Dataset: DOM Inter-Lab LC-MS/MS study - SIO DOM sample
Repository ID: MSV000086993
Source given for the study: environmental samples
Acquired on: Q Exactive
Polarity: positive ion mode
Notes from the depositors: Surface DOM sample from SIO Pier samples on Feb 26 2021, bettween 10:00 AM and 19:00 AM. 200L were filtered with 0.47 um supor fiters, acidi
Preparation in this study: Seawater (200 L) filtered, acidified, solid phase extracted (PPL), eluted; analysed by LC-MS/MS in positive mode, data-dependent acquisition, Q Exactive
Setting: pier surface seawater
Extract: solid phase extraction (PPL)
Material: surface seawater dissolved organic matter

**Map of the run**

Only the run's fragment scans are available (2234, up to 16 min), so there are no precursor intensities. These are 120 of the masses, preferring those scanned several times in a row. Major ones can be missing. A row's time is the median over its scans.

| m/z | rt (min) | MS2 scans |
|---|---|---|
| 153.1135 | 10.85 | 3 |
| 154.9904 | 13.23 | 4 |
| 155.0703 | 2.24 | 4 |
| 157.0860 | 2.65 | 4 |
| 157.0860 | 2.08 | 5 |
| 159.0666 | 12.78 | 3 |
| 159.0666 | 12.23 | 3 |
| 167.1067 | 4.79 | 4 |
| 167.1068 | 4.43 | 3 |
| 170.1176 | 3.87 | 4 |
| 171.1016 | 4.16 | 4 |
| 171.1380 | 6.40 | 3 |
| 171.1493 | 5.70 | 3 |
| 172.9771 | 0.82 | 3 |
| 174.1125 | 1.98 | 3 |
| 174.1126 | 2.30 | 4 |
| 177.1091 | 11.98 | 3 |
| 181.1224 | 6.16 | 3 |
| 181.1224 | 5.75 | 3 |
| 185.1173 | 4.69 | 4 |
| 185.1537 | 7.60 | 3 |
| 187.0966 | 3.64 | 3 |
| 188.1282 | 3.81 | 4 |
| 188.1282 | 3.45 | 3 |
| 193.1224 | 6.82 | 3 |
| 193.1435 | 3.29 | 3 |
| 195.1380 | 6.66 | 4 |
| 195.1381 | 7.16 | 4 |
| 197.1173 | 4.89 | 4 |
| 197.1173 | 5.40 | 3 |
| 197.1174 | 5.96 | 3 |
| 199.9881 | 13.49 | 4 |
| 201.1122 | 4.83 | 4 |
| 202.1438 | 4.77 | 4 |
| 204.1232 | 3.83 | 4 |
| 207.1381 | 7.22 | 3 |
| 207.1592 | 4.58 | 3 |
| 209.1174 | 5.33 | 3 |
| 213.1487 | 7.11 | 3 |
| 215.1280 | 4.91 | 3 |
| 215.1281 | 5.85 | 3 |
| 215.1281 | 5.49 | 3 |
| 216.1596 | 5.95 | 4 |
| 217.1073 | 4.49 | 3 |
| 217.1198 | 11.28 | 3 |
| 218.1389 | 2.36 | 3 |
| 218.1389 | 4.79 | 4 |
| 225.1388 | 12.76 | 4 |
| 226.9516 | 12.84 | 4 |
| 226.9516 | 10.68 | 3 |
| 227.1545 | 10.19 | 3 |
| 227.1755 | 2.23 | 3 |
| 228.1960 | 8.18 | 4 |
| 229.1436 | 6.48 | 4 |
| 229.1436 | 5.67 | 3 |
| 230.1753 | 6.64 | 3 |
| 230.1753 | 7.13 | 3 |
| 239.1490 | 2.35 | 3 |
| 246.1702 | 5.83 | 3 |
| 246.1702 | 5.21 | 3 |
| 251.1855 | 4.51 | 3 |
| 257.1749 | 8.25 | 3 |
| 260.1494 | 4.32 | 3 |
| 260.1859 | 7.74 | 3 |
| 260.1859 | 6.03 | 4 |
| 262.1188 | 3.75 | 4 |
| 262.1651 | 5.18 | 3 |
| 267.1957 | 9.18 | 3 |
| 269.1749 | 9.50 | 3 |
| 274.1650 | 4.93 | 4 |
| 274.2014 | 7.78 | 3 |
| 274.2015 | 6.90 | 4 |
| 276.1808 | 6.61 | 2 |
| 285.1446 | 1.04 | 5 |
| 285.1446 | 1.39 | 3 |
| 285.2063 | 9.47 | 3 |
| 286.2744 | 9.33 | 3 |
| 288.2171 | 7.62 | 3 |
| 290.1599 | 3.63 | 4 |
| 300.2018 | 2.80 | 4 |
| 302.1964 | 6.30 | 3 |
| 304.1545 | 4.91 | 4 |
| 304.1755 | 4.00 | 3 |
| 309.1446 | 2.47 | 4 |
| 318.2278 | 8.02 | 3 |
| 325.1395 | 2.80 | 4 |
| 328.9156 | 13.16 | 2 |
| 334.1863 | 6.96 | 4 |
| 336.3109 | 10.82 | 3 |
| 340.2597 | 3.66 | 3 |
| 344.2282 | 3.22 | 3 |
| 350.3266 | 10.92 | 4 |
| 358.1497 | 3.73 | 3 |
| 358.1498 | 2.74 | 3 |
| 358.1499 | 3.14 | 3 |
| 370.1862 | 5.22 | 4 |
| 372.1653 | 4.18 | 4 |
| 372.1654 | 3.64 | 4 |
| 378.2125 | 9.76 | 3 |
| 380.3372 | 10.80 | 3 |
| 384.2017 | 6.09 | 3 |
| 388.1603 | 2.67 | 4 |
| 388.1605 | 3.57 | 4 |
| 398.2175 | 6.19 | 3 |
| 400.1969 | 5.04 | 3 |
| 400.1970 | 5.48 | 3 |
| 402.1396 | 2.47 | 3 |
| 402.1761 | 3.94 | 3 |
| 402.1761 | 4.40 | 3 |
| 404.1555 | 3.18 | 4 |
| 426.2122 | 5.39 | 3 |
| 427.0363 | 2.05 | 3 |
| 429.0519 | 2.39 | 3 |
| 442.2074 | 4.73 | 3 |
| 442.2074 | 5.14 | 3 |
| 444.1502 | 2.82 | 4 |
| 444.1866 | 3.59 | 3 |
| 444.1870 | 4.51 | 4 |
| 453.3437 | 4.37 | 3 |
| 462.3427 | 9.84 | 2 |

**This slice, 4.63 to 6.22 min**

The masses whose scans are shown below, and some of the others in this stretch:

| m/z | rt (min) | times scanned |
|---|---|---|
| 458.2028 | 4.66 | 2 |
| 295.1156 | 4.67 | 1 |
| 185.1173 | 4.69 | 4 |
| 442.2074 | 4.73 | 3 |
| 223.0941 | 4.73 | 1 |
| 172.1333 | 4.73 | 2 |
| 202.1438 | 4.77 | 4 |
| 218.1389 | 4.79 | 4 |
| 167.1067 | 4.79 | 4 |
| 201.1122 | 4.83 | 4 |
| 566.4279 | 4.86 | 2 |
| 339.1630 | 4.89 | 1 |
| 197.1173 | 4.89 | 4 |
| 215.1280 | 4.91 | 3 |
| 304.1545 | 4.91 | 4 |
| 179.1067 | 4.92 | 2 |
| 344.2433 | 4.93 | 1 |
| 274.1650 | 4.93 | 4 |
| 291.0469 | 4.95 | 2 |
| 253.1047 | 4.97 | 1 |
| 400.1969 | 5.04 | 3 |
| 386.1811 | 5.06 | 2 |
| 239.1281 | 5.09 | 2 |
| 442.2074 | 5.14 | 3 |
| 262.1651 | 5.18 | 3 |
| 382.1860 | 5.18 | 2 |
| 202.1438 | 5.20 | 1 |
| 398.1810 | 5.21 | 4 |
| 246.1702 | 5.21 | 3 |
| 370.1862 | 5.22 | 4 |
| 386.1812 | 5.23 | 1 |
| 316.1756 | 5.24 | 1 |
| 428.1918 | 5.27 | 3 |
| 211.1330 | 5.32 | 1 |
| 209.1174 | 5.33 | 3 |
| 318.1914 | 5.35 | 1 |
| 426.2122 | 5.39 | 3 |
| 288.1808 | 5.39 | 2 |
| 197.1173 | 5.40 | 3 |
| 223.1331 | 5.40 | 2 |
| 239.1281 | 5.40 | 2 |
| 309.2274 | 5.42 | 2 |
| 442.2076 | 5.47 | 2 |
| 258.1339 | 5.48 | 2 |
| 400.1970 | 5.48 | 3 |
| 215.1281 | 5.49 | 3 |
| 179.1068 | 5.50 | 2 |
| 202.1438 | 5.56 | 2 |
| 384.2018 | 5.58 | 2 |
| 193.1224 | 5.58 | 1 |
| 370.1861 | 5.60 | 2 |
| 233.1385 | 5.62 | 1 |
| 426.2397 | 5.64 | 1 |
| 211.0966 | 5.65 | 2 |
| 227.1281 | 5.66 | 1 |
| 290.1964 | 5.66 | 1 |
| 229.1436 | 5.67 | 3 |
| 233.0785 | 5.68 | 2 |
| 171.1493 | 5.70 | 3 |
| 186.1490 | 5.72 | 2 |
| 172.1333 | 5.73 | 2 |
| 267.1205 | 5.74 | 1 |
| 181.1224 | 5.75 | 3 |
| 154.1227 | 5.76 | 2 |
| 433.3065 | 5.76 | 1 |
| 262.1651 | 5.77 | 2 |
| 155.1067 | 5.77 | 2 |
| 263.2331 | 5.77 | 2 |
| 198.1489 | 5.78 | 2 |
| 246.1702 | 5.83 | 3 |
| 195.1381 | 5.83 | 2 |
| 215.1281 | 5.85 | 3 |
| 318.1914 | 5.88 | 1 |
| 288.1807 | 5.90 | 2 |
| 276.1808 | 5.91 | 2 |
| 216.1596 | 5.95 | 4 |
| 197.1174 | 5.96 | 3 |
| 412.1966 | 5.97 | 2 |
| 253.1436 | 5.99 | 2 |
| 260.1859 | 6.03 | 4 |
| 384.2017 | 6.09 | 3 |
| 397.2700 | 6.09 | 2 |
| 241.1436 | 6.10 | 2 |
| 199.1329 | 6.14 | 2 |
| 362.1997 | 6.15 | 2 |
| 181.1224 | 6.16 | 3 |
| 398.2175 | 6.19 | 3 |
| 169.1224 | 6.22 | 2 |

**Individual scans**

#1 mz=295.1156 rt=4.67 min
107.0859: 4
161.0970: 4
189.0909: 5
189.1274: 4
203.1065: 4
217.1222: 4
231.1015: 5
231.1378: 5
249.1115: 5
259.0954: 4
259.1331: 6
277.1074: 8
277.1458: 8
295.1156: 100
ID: Composition C13H20NaO6+; not identified further. Another ion of the same compound would help confirm this.
Annotated peaks: 107.0859 = C8H11+; 161.0970 = C11H13O+; 189.0909 = C12H13O2+; 203.1065 = C13H15O2+; 295.1156 = C13H20NaO6+ (precursor)

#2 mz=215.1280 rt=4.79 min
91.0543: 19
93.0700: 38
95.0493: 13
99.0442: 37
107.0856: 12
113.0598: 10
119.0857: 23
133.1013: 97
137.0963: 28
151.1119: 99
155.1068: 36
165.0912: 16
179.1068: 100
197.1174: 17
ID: A weak lead: FA 11:2;O2, C11H18O4, [M+H]+.
Annotated peaks: 91.0543 = C7H7+; 93.0700 = C7H9+; 95.0493 = C6H7O+; 99.0442 = C5H7O2+; 107.0856 = C8H11+; 113.0598 = C6H9O2+; 119.0857 = C9H11+; 133.1013 = C10H13+; 137.0963 = C9H13O+ (C2H6O3 lost); 151.1119 = C10H15O+ (CH2O2 + H2O lost); 155.1068 = C9H15O2+ (C2H4O2 lost); 165.0912 = C10H13O2+; 179.1068 = C11H15O2+ (2 H2O lost); 197.1174 = C11H17O3+ (H2O lost)

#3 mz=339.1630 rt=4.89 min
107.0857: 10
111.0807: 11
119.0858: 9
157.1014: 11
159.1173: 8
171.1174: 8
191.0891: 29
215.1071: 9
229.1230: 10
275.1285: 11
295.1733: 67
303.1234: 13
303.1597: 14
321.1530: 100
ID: Losses from the precursor: H2O to 321.1530, CO2 to 295.1733. Tentative formulas, best first: C18H27O4S+, score 0.82. If C18H27O4S+: assigned product ions: 321.1530 C18H25O3S+, 303.1597 C18H23O4+, 295.1733 C17H27O2S+, 275.1285 C16H19O4+, 229.1230 C15H17O2+, 215.1071 C14H15O2+, 191.0891 C12H15S+, 171.1174 C13H15+, 159.1173 C12H15+, 157.1014 C12H13+, 119.0858 C9H11+, 111.0807 C7H11O+, 107.0857 C8H11+. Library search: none.

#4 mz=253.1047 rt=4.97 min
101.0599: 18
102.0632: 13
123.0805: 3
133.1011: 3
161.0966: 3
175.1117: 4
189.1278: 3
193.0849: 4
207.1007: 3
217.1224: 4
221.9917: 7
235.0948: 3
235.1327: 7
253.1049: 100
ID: Composition C11H18NaO5+; not identified further. Another ion of the same compound would help confirm this.

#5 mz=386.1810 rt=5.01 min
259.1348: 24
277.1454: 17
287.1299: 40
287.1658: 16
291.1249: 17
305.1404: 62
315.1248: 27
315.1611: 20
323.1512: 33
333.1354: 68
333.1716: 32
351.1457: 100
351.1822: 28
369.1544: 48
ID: Composition C18H28NO8+; not identified further. A better scan would help confirm this.

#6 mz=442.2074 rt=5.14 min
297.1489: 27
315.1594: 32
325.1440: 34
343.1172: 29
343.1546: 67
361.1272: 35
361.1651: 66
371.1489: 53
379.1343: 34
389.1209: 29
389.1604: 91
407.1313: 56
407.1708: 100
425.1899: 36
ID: Composition C21H32NO9+; not identified further.
Annotated peaks: 297.1489 = C19H21O3+; 315.1594 = C19H23O4+; 325.1440 = C20H21O4+; 343.1172 = C19H19O6+; 343.1546 = C20H23O5+; 361.1651 = C20H25O6+; 371.1489 = C21H23O6+; 389.1604 = C21H25O7+ (2 H2O + NH3 lost); 407.1708 = C21H27O8+ (H2O + NH3 lost)

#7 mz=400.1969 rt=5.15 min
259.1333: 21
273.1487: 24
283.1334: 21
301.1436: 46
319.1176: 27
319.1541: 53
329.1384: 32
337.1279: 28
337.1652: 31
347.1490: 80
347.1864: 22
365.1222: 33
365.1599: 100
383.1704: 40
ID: Likely formula C19H26O8 ([M+NH4]+, ion C19H30NO8+).
Annotated peaks: 259.1333 = C16H19O3+; 273.1487 = C17H21O3+; 283.1334 = C18H19O3+; 301.1436 = C18H21O4+; 319.1176 = C17H19O6+; 319.1541 = C18H23O5+; 329.1384 = C19H21O5+; 337.1279 = C17H21O7+; 337.1652 = C18H25O6+ (CH5NO2 lost); 347.1490 = C19H23O6+ (2 H2O + NH3 lost); 365.1599 = C19H25O7+ (H2O + NH3 lost); 383.1704 = C19H27O8+ (NH3 lost)

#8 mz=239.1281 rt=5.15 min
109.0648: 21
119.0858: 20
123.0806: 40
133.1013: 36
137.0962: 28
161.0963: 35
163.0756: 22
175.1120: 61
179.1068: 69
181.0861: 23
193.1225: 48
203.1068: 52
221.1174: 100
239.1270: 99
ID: Level 3: related to the [M+H-H2O]+ ion of artemisinin, CC1CCC2C(C)C(=O)OC3OC4(C)CCC1C32OO4, with -C2H2 (-26.0157 Da). Ion formula C13H19O4+. The scaffold is a hypothesis.
Annotated peaks: 109.0648 = C7H9O+; 119.0858 = C9H11+; 123.0806 = C8H11O+; 133.1013 = C10H13+; 137.0962 = C9H13O+; 161.0963 = C11H13O+ (C2H6O3 lost); 163.0756 = C10H11O2+ (C3H8O2 lost); 175.1120 = C12H15O+ (CH2O2 + H2O lost); 179.1068 = C11H15O2+ (C2H4O2 lost); 181.0861 = C10H13O3+ (C3H6O lost); 193.1225 = C12H17O2+ (CH2O2 lost); 203.1068 = C13H15O2+ (2 H2O lost); 221.1174 = C13H17O3+ (H2O lost); 239.1270 = C13H19O4+ (precursor)

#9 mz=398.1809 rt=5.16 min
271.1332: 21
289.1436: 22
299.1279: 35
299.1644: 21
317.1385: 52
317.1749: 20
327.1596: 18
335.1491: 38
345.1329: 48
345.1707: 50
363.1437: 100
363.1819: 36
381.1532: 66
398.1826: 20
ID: Likely formula C19H24O8 ([M+NH4]+, ion C19H28NO8+).
Annotated peaks: 271.1332 = C17H19O3+; 289.1436 = C17H21O4+; 299.1279 = C18H19O4+; 317.1385 = C18H21O5+; 335.1491 = C18H23O6+ (CH5NO2 lost); 345.1329 = C19H21O6+ (2 H2O + NH3 lost); 363.1437 = C19H23O7+ (H2O + NH3 lost); 398.1826 = C19H28NO8+ (precursor)

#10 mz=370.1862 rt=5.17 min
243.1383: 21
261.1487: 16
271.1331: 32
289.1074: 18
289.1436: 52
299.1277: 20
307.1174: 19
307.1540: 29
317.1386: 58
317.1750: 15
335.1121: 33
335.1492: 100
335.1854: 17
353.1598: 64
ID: Composition C18H28NO7+; not identified further.
Annotated peaks: 243.1383 = C16H19O2+; 261.1487 = C16H21O3+; 271.1331 = C17H19O3+; 289.1074 = C16H17O5+; 289.1436 = C17H21O4+; 299.1277 = C18H19O4+; 307.1174 = C16H19O6+; 307.1540 = C17H23O5+ (CH5NO2 lost); 317.1386 = C18H21O5+ (2 H2O + NH3 lost); 335.1492 = C18H23O6+ (H2O + NH3 lost); 353.1598 = C18H25O7+ (NH3 lost)

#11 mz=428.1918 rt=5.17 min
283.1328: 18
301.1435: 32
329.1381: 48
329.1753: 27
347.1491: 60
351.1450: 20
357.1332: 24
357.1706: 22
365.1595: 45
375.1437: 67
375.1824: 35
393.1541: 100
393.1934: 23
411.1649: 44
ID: Likely formula C20H26O9 ([M+NH4]+, ion C20H30NO9+).
Annotated peaks: 283.1328 = C18H19O3+; 301.1435 = C18H21O4+; 329.1381 = C19H21O5+; 347.1491 = C19H23O6+; 351.1450 = C18H23O7+ (C2H7NO2 lost); 357.1332 = C20H21O6+; 365.1595 = C19H25O7+ (CH5NO2 lost); 375.1437 = C20H23O7+ (2 H2O + NH3 lost); 393.1541 = C20H25O8+ (H2O + NH3 lost); 411.1649 = C20H27O9+ (NH3 lost)

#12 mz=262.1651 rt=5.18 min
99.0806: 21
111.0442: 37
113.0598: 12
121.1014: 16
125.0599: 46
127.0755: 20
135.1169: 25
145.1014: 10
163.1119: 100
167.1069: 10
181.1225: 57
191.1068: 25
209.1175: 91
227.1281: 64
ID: Likely formula C12H20O5 ([M+NH4]+, ion C12H24NO5+).
Annotated peaks: 99.0806 = C6H11O+; 111.0442 = C6H7O2+; 113.0598 = C6H9O2+; 121.1014 = C9H13+; 125.0599 = C7H9O2+; 127.0755 = C7H11O2+; 135.1169 = C10H15+; 145.1014 = C11H13+; 163.1119 = C11H15O+; 167.1069 = C10H15O2+; 181.1225 = C11H17O2+; 191.1068 = C12H15O2+; 209.1175 = C12H17O3+ (2 H2O + NH3 lost); 227.1281 = C12H19O4+ (H2O + NH3 lost)

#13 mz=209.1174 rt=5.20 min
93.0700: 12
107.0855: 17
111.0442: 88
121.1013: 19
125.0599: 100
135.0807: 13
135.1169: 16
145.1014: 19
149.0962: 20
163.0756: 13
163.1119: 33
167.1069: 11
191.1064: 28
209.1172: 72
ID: Composition C12H17O3+; not identified further.
Annotated peaks: 93.0700 = C7H9+; 107.0855 = C8H11+; 111.0442 = C6H7O2+ (C6H10O lost); 121.1013 = C9H13+ (C3H4O3 lost); 125.0599 = C7H9O2+ (C5H8O lost); 135.0807 = C9H11O+ (C3H6O2 lost); 135.1169 = C10H15+ (C2H2O3 lost); 145.1014 = C11H13+ (CH2O2 + H2O lost); 149.0962 = C10H13O+ (C2H4O2 lost); 163.0756 = C10H11O2+ (C2H6O lost); 163.1119 = C11H15O+ (CH2O2 lost); 167.1069 = C10H15O2+ (C2H2O lost); 191.1064 = C12H15O2+ (H2O lost); 209.1172 = C12H17O3+ (precursor)

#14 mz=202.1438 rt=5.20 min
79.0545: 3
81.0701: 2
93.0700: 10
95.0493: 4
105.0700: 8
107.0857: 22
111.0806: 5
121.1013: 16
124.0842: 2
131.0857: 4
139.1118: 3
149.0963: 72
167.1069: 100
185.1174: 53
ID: Likely formula C10H16O3 ([M+NH4]+, ion C10H20NO3+). Likely class: Lactones.
Chance of each structure for C10H16O3 [M+NH4]+: CC(=O)CCCCC1CCC(=O)O1 (in silico) (0.17); CC(=O)CCC1CC(=O)OC1(C)C (0.03); 6,6-dimethyl-5-(2-oxopropyl)oxan-2-one, CC(=O)CC1CCC(=O)OC1(C)C (0.03); none of these (0.77)
Annotated peaks: 93.0700 = C7H9+; 105.0700 = C8H9+; 107.0857 = C8H11+; 111.0806 = C7H11O+ (C3H9NO2 lost); 121.1013 = C9H13+; 149.0963 = C10H13O+ (2 H2O + NH3 lost); 167.1069 = C10H15O2+ (H2O + NH3 lost); 185.1174 = C10H17O3+ (NH3 lost)

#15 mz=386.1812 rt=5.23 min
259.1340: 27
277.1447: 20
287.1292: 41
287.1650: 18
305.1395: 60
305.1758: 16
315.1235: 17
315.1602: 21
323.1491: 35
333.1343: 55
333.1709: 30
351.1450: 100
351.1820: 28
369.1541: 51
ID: Likely formula C18H24O8 ([M+NH4]+, ion C18H28NO8+).
Annotated peaks: 259.1340 = C16H19O3+; 277.1447 = C16H21O4+; 305.1395 = C17H21O5+; 315.1235 = C18H19O5+; 323.1491 = C17H23O6+ (CH5NO2 lost); 333.1343 = C18H21O6+ (2 H2O + NH3 lost); 351.1450 = C18H23O7+ (H2O + NH3 lost); 369.1541 = C18H25O8+ (NH3 lost)

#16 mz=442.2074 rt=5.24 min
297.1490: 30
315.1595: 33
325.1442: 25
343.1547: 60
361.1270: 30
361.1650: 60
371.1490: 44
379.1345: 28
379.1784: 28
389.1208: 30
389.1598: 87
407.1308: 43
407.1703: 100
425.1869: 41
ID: Likely formula C21H28O9 ([M+NH4]+, ion C21H32NO9+).
Annotated peaks: 297.1490 = C19H21O3+; 315.1595 = C19H23O4+; 325.1442 = C20H21O4+; 343.1547 = C20H23O5+; 361.1650 = C20H25O6+; 371.1490 = C21H23O6+; 389.1598 = C21H25O7+ (2 H2O + NH3 lost); 407.1703 = C21H27O8+ (H2O + NH3 lost)

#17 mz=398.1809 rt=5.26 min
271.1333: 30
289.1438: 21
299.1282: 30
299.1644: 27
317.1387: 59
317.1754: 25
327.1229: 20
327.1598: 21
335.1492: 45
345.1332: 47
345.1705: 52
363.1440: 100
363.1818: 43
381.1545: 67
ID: Likely formula C19H24O8 ([M+NH4]+, ion C19H28NO8+).
Annotated peaks: 271.1333 = C17H19O3+; 289.1438 = C17H21O4+; 299.1282 = C18H19O4+; 317.1387 = C18H21O5+; 327.1229 = C19H19O5+; 335.1492 = C18H23O6+ (CH5NO2 lost); 345.1332 = C19H21O6+ (2 H2O + NH3 lost); 363.1440 = C19H23O7+ (H2O + NH3 lost); 381.1545 = C19H25O8+ (NH3 lost)

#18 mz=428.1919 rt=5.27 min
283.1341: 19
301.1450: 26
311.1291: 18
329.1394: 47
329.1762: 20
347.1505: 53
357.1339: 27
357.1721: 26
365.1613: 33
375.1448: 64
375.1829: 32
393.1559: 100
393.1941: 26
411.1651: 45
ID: Likely formula C20H26O9 ([M+NH4]+, ion C20H30NO9+).
Annotated peaks: 283.1341 = C18H19O3+; 311.1291 = C19H19O4+; 329.1394 = C19H21O5+; 357.1339 = C20H21O6+; 375.1448 = C20H23O7+ (2 H2O + NH3 lost); 393.1559 = C20H25O8+ (H2O + NH3 lost); 411.1651 = C20H27O9+ (NH3 lost)

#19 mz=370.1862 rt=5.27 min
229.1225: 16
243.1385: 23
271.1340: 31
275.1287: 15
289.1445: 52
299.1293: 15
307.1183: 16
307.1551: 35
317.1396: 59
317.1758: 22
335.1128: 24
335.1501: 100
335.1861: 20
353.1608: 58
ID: Likely formula C18H24O7 ([M+NH4]+, ion C18H28NO7+).
Annotated peaks: 229.1225 = C15H17O2+; 243.1385 = C16H19O2+; 271.1340 = C17H19O3+; 275.1287 = C16H19O4+; 289.1445 = C17H21O4+; 307.1183 = C16H19O6+; 307.1551 = C17H23O5+ (CH5NO2 lost); 317.1396 = C18H21O5+ (2 H2O + NH3 lost); 335.1501 = C18H23O6+ (H2O + NH3 lost); 353.1608 = C18H25O7+ (NH3 lost)

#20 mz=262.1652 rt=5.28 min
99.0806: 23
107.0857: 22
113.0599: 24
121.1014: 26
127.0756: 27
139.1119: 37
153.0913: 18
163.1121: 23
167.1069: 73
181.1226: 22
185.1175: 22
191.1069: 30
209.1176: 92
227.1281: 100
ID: Likely formula C12H20O5 ([M+NH4]+, ion C12H24NO5+).
Annotated peaks: 99.0806 = C6H11O+; 107.0857 = C8H11+; 113.0599 = C6H9O2+; 121.1014 = C9H13+; 127.0756 = C7H11O2+; 139.1119 = C9H15O+; 153.0913 = C9H13O2+; 163.1121 = C11H15O+; 167.1069 = C10H15O2+; 181.1226 = C11H17O2+; 185.1175 = C10H17O3+ (C2H7NO2 lost); 191.1069 = C12H15O2+; 209.1176 = C12H17O3+ (2 H2O + NH3 lost); 227.1281 = C12H19O4+ (H2O + NH3 lost)

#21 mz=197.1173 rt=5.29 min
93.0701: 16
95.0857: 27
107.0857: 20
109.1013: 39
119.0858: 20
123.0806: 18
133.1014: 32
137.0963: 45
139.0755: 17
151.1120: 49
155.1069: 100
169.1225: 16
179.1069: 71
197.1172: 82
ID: Composition C11H17O3+; not identified further.
Annotated peaks: 93.0701 = C7H9+; 95.0857 = C7H11+; 107.0857 = C8H11+ (C3H6O3 lost); 109.1013 = C8H13+ (C3H4O3 lost); 119.0858 = C9H11+ (C2H6O3 lost); 123.0806 = C8H11O+ (C3H6O2 lost); 133.1014 = C10H13+ (CH2O2 + H2O lost); 137.0963 = C9H13O+ (C2H4O2 lost); 139.0755 = C8H11O2+ (C3H6O lost); 151.1120 = C10H15O+ (CH2O2 lost); 155.1069 = C9H15O2+ (C2H2O lost); 169.1225 = C10H17O2+ (CO lost); 179.1069 = C11H15O2+ (H2O lost); 197.1172 = C11H17O3+ (precursor)

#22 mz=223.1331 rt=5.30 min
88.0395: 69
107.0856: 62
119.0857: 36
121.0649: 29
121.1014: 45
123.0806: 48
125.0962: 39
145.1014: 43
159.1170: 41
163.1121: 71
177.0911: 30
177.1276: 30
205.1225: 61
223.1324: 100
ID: Composition C13H19O3+; not identified further.
Annotated peaks: 107.0856 = C8H11+; 119.0857 = C9H11+; 121.0649 = C8H9O+; 121.1014 = C9H13+; 123.0806 = C8H11O+; 125.0962 = C8H13O+ (C5H6O2 lost); 145.1014 = C11H13+ (C2H6O3 lost); 159.1170 = C12H15+ (CH2O2 + H2O lost); 163.1121 = C11H15O+ (C2H4O2 lost); 177.0911 = C11H13O2+ (C2H6O lost); 177.1276 = C12H17O+ (CH2O2 lost); 205.1225 = C13H17O2+ (H2O lost); 223.1324 = C13H19O3+ (precursor)

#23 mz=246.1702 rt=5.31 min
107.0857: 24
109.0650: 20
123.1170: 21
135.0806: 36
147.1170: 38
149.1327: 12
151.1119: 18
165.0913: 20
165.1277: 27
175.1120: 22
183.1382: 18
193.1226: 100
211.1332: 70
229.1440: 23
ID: Likely formula C12H20O4 ([M+NH4]+, ion C12H24NO4+).
Chance of each structure for C12H20O4 [M+NH4]+: 4-hydroxy-3,5-dimethyl-6-[(2S)-4-oxopentan-2-yl]oxan-2-one, CC(=O)CC(C)C1OC(=O)C(C)C(O)C1C (0.15); none of these (0.85)
Annotated peaks: 107.0857 = C8H11+; 109.0650 = C7H9O+; 123.1170 = C9H15+; 135.0806 = C9H11O+; 147.1170 = C11H15+; 149.1327 = C11H17+; 151.1119 = C10H15O+; 165.0913 = C10H13O2+; 165.1277 = C11H17O+; 175.1120 = C12H15O+; 183.1382 = C11H19O2+ (CH5NO2 lost); 193.1226 = C12H17O2+ (2 H2O + NH3 lost); 211.1332 = C12H19O3+ (H2O + NH3 lost); 229.1440 = C12H21O4+ (NH3 lost)

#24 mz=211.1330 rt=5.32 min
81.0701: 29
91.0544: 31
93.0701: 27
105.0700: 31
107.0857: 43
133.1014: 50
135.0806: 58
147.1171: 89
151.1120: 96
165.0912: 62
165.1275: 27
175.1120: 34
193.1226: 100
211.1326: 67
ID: Composition C12H19O3+; not identified further.
Annotated peaks: 81.0701 = C6H9+; 91.0544 = C7H7+; 93.0701 = C7H9+; 105.0700 = C8H9+; 107.0857 = C8H11+; 133.1014 = C10H13+ (C2H6O3 lost); 135.0806 = C9H11O+ (C3H8O2 lost); 147.1171 = C11H15+ (CH2O2 + H2O lost); 151.1120 = C10H15O+ (C2H4O2 lost); 165.0912 = C10H13O2+ (C2H6O lost); 165.1275 = C11H17O+ (CH2O2 lost); 175.1120 = C12H15O+ (2 H2O lost); 193.1226 = C12H17O2+ (H2O lost); 211.1326 = C12H19O3+ (precursor)

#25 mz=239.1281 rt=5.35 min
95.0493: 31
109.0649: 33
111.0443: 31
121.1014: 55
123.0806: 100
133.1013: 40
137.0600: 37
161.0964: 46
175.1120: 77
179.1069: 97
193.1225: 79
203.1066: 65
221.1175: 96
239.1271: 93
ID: Composition C13H19O4+; not identified further.
Annotated peaks: 95.0493 = C6H7O+; 109.0649 = C7H9O+; 111.0443 = C6H7O2+; 121.1014 = C9H13+; 123.0806 = C8H11O+; 133.1013 = C10H13+; 137.0600 = C8H9O2+; 161.0964 = C11H13O+ (C2H6O3 lost); 175.1120 = C12H15O+ (CH2O2 + H2O lost); 179.1069 = C11H15O2+ (C2H4O2 lost); 193.1225 = C12H17O2+ (CH2O2 lost); 203.1066 = C13H15O2+ (2 H2O lost); 221.1175 = C13H17O3+ (H2O lost); 239.1271 = C13H19O4+ (precursor)

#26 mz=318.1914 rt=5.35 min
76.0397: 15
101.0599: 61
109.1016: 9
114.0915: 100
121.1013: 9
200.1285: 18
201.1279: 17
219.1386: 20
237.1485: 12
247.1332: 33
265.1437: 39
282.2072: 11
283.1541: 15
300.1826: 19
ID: Composition C15H28NO6+; not identified further.
Annotated peaks: 101.0599 = C5H9O2+; 109.1016 = C8H13+; 121.1013 = C9H13+; 200.1285 = C10H18NO3+; 201.1279 = C14H17O+; 219.1386 = C14H19O2+; 237.1485 = C14H21O3+; 247.1332 = C15H19O3+; 265.1437 = C15H21O4+ (2 H2O + NH3 lost); 283.1541 = C15H23O5+ (H2O + NH3 lost)

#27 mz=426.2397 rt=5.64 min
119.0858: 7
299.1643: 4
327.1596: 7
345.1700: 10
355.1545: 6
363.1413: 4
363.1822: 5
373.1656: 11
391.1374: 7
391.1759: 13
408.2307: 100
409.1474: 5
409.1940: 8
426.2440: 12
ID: Losses from the precursor: H2O to 408.2307. Tentative formulas, best first: C22H37NO5P+, score 0.63. Top candidate: [M+H]+ of C22H36NO5P. If C22H37NO5P+: fragments: 408.2307 C22H35NO4P+, 119.0858 C9H11+. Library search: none.

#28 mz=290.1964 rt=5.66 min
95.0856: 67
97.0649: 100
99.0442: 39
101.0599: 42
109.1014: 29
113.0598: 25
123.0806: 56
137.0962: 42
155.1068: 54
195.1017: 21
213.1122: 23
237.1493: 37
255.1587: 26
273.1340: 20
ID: Likely formula C14H24O5 ([M+NH4]+, ion C14H28NO5+).
Annotated peaks: 95.0856 = C7H11+; 97.0649 = C6H9O+; 99.0442 = C5H7O2+; 101.0599 = C5H9O2+; 109.1014 = C8H13+; 113.0598 = C6H9O2+; 123.0806 = C8H11O+; 137.0962 = C9H13O+; 155.1068 = C9H15O2+; 195.1017 = C11H15O3+; 213.1122 = C11H17O4+; 237.1493 = C14H21O3+ (2 H2O + NH3 lost); 255.1587 = C14H23O4+ (H2O + NH3 lost)

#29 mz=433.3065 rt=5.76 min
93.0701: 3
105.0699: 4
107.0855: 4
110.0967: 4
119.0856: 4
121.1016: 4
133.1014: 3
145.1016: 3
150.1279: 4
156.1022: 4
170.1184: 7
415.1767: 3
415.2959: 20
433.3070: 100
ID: Likely formula C25H40N2O4 ([M+H]+, ion C25H41N2O4+).
Annotated peaks: 93.0701 = C7H9+; 105.0699 = C8H9+; 107.0855 = C8H11+; 110.0967 = C7H12N+; 119.0856 = C9H11+; 121.1016 = C9H13+; 133.1014 = C10H13+; 145.1016 = C11H13+; 150.1279 = C10H16N+; 156.1022 = C8H14NO2+; 170.1184 = C9H16NO2+; 415.2959 = C25H39N2O3+ (H2O lost); 433.3070 = C25H41N2O4+ (precursor)

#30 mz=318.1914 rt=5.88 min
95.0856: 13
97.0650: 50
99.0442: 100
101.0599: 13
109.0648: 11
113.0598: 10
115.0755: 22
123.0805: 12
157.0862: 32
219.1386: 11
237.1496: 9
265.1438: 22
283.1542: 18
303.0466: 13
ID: Composition C15H28NO6+; not identified further.
Annotated peaks: 95.0856 = C7H11+; 97.0650 = C6H9O+; 99.0442 = C5H7O2+; 101.0599 = C5H9O2+; 109.0648 = C7H9O+; 113.0598 = C6H9O2+; 115.0755 = C6H11O2+; 123.0805 = C8H11O+; 157.0862 = C8H13O3+; 219.1386 = C14H19O2+; 237.1496 = C14H21O3+; 265.1438 = C15H21O4+ (2 H2O + NH3 lost); 283.1542 = C15H23O5+ (H2O + NH3 lost)

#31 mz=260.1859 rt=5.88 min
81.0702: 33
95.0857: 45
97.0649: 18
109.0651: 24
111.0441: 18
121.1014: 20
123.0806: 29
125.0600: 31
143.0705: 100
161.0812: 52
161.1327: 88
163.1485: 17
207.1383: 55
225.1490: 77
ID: Composition C13H26NO4+; not identified further.
Annotated peaks: 81.0702 = C6H9+; 95.0857 = C7H11+; 97.0649 = C6H9O+; 109.0651 = C7H9O+; 111.0441 = C6H7O2+; 121.1014 = C9H13+; 123.0806 = C8H11O+; 125.0600 = C7H9O2+; 143.0705 = C7H11O3+; 161.0812 = C7H13O4+ (C6H13N lost); 161.1327 = C12H17+; 163.1485 = C12H19+; 207.1383 = C13H19O2+ (2 H2O + NH3 lost); 225.1490 = C13H21O3+ (H2O + NH3 lost)

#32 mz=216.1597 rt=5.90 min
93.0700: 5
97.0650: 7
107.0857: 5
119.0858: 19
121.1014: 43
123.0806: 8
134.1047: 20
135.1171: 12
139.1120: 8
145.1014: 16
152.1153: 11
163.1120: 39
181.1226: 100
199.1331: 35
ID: Likely formula C11H18O3 ([M+NH4]+, ion C11H22NO3+).
Chance of each structure for C11H18O3 [M+NH4]+: 5-(6-oxoheptyl)oxolan-2-one, CC(=O)CCCCCC1CCC(=O)O1 (0.30); undecane-2,5,10-trione, CC(=O)CCCCC(=O)CCC(C)=O (0.12); CC(=O)CCCCC1OC(=O)CC1C (in silico) (0.04); none of these (0.54)
Annotated peaks: 93.0700 = C7H9+; 97.0650 = C6H9O+; 107.0857 = C8H11+; 119.0858 = C9H11+; 121.1014 = C9H13+; 123.0806 = C8H11O+; 135.1171 = C10H15+; 139.1120 = C9H15O+ (C2H7NO2 lost); 145.1014 = C11H13+; 163.1120 = C11H15O+ (2 H2O + NH3 lost); 181.1226 = C11H17O2+ (H2O + NH3 lost); 199.1331 = C11H19O3+ (NH3 lost)

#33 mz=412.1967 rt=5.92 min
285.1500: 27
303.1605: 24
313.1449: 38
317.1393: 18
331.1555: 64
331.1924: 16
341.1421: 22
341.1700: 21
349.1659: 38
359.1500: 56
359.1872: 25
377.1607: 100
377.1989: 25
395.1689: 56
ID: Likely formula C20H26O8 ([M+NH4]+, ion C20H30NO8+).
Annotated peaks: 313.1449 = C19H21O4+; 317.1393 = C18H21O5+; 349.1659 = C19H25O6+ (CH5NO2 lost); 359.1500 = C20H23O6+ (2 H2O + NH3 lost); 377.1607 = C20H25O7+ (H2O + NH3 lost)

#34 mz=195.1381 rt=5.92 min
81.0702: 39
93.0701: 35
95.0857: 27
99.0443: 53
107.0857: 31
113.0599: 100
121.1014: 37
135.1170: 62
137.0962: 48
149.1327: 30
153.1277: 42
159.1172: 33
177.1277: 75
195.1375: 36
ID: Composition C12H19O2+; not identified further.
Annotated peaks: 81.0702 = C6H9+; 93.0701 = C7H9+; 95.0857 = C7H11+; 99.0443 = C5H7O2+ (C7H12 lost); 107.0857 = C8H11+ (C4H8O2 lost); 113.0599 = C6H9O2+ (C6H10 lost); 121.1014 = C9H13+ (C3H6O2 lost); 135.1170 = C10H15+ (C2H4O2 lost); 137.0962 = C9H13O+ (C3H6O lost); 149.1327 = C11H17+ (CH2O2 lost); 153.1277 = C10H17O+ (C2H2O lost); 159.1172 = C12H15+ (2 H2O lost); 177.1277 = C12H17O+ (H2O lost); 195.1375 = C12H19O2+ (precursor)

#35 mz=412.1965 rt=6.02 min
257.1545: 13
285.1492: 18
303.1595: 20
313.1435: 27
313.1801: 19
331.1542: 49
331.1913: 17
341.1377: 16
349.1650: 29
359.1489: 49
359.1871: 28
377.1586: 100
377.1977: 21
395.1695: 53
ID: Likely formula C20H26O8 ([M+NH4]+, ion C20H30NO8+).
Annotated peaks: 257.1545 = C17H21O2+; 285.1492 = C18H21O3+; 303.1595 = C18H23O4+; 313.1435 = C19H21O4+; 331.1542 = C19H23O5+; 349.1650 = C19H25O6+ (CH5NO2 lost); 359.1489 = C20H23O6+ (2 H2O + NH3 lost); 395.1695 = C20H27O8+ (NH3 lost)

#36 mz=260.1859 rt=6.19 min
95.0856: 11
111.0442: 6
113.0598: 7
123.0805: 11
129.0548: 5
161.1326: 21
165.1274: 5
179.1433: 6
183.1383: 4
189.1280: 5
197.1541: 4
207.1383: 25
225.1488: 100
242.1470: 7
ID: Likely formula C13H22O4 ([M+NH4]+, ion C13H26NO4+).
Chance of each structure for C13H22O4 [M+NH4]+: CC(=O)CCCCCCC(=O)CCCC(=O)O (in silico) (0.06); CC(=O)CCC(=O)CCCCCCCC(=O)O (in silico) (0.04); none of these (0.90)
Annotated peaks: 95.0856 = C7H11+; 111.0442 = C6H7O2+; 113.0598 = C6H9O2+; 123.0805 = C8H11O+; 129.0548 = C6H9O3+; 161.1326 = C12H17+; 165.1274 = C11H17O+; 179.1433 = C12H19O+; 189.1280 = C13H17O+; 207.1383 = C13H19O2+ (2 H2O + NH3 lost); 225.1488 = C13H21O3+ (H2O + NH3 lost)

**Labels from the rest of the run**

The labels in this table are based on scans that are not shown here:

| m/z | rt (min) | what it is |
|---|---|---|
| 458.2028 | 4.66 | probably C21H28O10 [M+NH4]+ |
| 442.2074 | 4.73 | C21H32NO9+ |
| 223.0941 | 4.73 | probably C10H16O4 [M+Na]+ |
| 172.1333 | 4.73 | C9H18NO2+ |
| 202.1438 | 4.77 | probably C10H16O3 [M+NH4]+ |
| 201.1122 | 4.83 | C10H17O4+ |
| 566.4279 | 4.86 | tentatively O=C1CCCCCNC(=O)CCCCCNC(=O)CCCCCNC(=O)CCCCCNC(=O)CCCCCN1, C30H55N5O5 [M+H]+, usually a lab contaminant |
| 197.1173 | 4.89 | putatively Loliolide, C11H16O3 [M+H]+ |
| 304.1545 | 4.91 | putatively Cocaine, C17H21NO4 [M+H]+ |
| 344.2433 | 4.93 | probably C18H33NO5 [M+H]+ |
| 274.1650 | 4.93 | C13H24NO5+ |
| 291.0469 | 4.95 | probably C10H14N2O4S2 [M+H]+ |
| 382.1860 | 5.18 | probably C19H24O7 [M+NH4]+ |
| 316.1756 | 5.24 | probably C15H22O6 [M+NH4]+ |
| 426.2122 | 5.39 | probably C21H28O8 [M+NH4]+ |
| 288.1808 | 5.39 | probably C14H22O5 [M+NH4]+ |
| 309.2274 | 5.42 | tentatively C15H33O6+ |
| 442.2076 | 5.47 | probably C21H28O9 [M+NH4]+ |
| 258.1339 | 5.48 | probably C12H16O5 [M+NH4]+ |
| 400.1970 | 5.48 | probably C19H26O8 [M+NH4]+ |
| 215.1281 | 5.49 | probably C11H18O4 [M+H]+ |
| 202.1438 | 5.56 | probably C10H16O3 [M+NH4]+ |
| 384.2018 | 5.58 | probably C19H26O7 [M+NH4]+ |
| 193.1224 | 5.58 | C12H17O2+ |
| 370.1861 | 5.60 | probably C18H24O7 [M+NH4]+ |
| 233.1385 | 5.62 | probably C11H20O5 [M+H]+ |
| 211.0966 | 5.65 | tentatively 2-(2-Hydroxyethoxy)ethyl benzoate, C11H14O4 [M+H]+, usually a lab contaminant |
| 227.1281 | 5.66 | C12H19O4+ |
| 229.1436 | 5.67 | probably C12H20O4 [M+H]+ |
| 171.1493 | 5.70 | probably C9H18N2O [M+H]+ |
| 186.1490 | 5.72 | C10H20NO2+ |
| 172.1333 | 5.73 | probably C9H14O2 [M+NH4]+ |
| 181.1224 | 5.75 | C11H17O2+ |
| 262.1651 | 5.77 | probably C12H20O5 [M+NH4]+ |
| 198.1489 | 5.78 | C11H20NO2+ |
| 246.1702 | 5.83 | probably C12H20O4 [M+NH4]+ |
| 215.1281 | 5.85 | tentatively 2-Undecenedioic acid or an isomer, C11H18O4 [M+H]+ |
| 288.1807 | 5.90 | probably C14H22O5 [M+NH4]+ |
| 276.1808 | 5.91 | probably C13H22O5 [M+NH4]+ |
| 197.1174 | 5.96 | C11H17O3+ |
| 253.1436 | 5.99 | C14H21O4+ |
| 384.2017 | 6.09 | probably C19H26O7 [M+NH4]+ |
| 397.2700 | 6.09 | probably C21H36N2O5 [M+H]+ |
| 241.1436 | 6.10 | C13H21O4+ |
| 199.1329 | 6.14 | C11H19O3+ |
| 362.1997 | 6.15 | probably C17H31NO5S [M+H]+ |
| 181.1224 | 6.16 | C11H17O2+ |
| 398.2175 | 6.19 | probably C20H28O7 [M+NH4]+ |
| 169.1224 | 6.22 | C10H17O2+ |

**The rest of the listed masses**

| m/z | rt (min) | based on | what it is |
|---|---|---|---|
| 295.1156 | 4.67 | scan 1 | probably C13H20NaO6+ |
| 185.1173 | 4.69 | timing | probably [M+H]+ of the molecule that gives 202.1438 (C10H16O3) |
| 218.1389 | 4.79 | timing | probably [M+NH4]+ of the molecule that gives 223.0941 (C10H16O4) |
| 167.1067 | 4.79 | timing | probably [M+H-H2O]+ of the molecule that gives 202.1438 (C10H16O3) |
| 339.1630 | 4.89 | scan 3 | unknown |
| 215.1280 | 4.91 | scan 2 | tentatively FA 11:2;O2, C11H18O4 [M+H]+ |
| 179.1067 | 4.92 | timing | probably [M+H-H2O]+ of the molecule that gives 197.1173 (putatively Loliolide) |
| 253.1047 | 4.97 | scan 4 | probably C11H18NaO5+ |
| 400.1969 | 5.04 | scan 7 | probably C19H26O8 [M+NH4]+ |
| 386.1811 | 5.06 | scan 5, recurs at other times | probably C18H28NO8+ (perhaps background, or a peak's tail) |
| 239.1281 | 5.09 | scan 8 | C13H19O4+ |
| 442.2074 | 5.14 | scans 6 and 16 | probably C21H28O9 [M+NH4]+ |
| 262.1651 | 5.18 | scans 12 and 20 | probably C12H20O5 [M+NH4]+ |
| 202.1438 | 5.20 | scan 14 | probably C10H16O3 [M+NH4]+ |
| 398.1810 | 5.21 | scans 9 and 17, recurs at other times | probably C19H24O8 [M+NH4]+ (perhaps background, or a peak's tail) |
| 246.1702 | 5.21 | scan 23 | probably C12H20O4 [M+NH4]+ |
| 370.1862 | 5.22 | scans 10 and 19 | probably C18H24O7 [M+NH4]+ |
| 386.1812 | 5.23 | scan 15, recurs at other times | probably C18H24O8 [M+NH4]+ (perhaps background, or a peak's tail) |
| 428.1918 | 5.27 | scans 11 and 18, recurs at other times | probably C20H26O9 [M+NH4]+ (perhaps background, or a peak's tail) |
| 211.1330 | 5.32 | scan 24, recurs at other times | C12H19O3+ (perhaps background, or a peak's tail) |
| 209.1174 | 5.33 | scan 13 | C12H17O3+ |
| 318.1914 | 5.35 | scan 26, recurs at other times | C15H28NO6+ (perhaps background, or a peak's tail) |
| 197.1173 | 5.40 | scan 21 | C11H17O3+ |
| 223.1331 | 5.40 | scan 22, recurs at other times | C13H19O3+ (perhaps background, or a peak's tail) |
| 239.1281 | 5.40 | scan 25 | C13H19O4+ |
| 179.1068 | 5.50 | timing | probably [M+H-2H2O]+ of the molecule that gives 215.1281 (C11H18O4) |
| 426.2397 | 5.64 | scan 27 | unknown |
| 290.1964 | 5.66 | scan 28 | probably C14H24O5 [M+NH4]+ |
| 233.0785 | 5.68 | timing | probably [M+Na]+ of the molecule that gives 211.0966 (tentatively 2-(2-Hydroxyethoxy)ethyl benzoate), usually a lab contaminant |
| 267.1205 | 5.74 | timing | probably [M+Na]+ of the molecule that gives 262.1651 (C12H20O5) |
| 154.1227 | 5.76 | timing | probably [M+H-NH3]+ of the molecule that gives 171.1493 (C9H18N2O) |
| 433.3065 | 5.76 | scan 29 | probably C25H40N2O4 [M+H]+ |
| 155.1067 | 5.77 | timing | probably [M+H]+ of the molecule that gives 172.1333 (C9H14O2) |
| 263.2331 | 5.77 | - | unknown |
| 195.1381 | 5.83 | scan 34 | C12H19O2+ |
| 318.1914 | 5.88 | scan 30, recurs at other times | C15H28NO6+ (perhaps background, or a peak's tail) |
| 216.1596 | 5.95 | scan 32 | probably C11H18O3 [M+NH4]+ |
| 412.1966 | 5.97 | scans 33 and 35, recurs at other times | probably C20H26O8 [M+NH4]+ (perhaps background, or a peak's tail) |
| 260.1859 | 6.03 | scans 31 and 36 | probably C13H22O4 [M+NH4]+ |

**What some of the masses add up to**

- At 4.73 min, 2 masses probably come from one molecule, C10H16O4: 223.0941 [M+Na]+ and 218.1389 [M+NH4]+.
- At 4.77 min, 3 masses probably come from one molecule, C10H16O3: 202.1438 [M+NH4]+, 185.1173 [M+H]+ and 167.1067 [M+H-H2O]+.
- At 4.89 min, 2 masses probably come from one molecule, putatively Loliolide (C11H16O3): 197.1173 [M+H]+ and 179.1067 [M+H-H2O]+.
- At 5.49 min, 2 masses probably come from one molecule, C11H18O4: 215.1281 [M+H]+ and 179.1068 [M+H-2H2O]+.
- At 5.65 min, 2 masses probably come from one molecule, tentatively 2-(2-Hydroxyethoxy)ethyl benzoate (C11H14O4), usually a lab contaminant: 211.0966 [M+H]+ and 233.0785 [M+Na]+.
- At 5.70 min, 2 masses probably come from one molecule, C9H18N2O: 171.1493 [M+H]+ and 154.1227 [M+H-NH3]+.
- At 5.73 min, 2 masses probably come from one molecule, C9H14O2: 172.1333 [M+NH4]+ and 155.1067 [M+H]+.
- At 5.77 min, 2 masses probably come from one molecule, C12H20O5: 262.1651 [M+NH4]+ and 267.1205 [M+Na]+.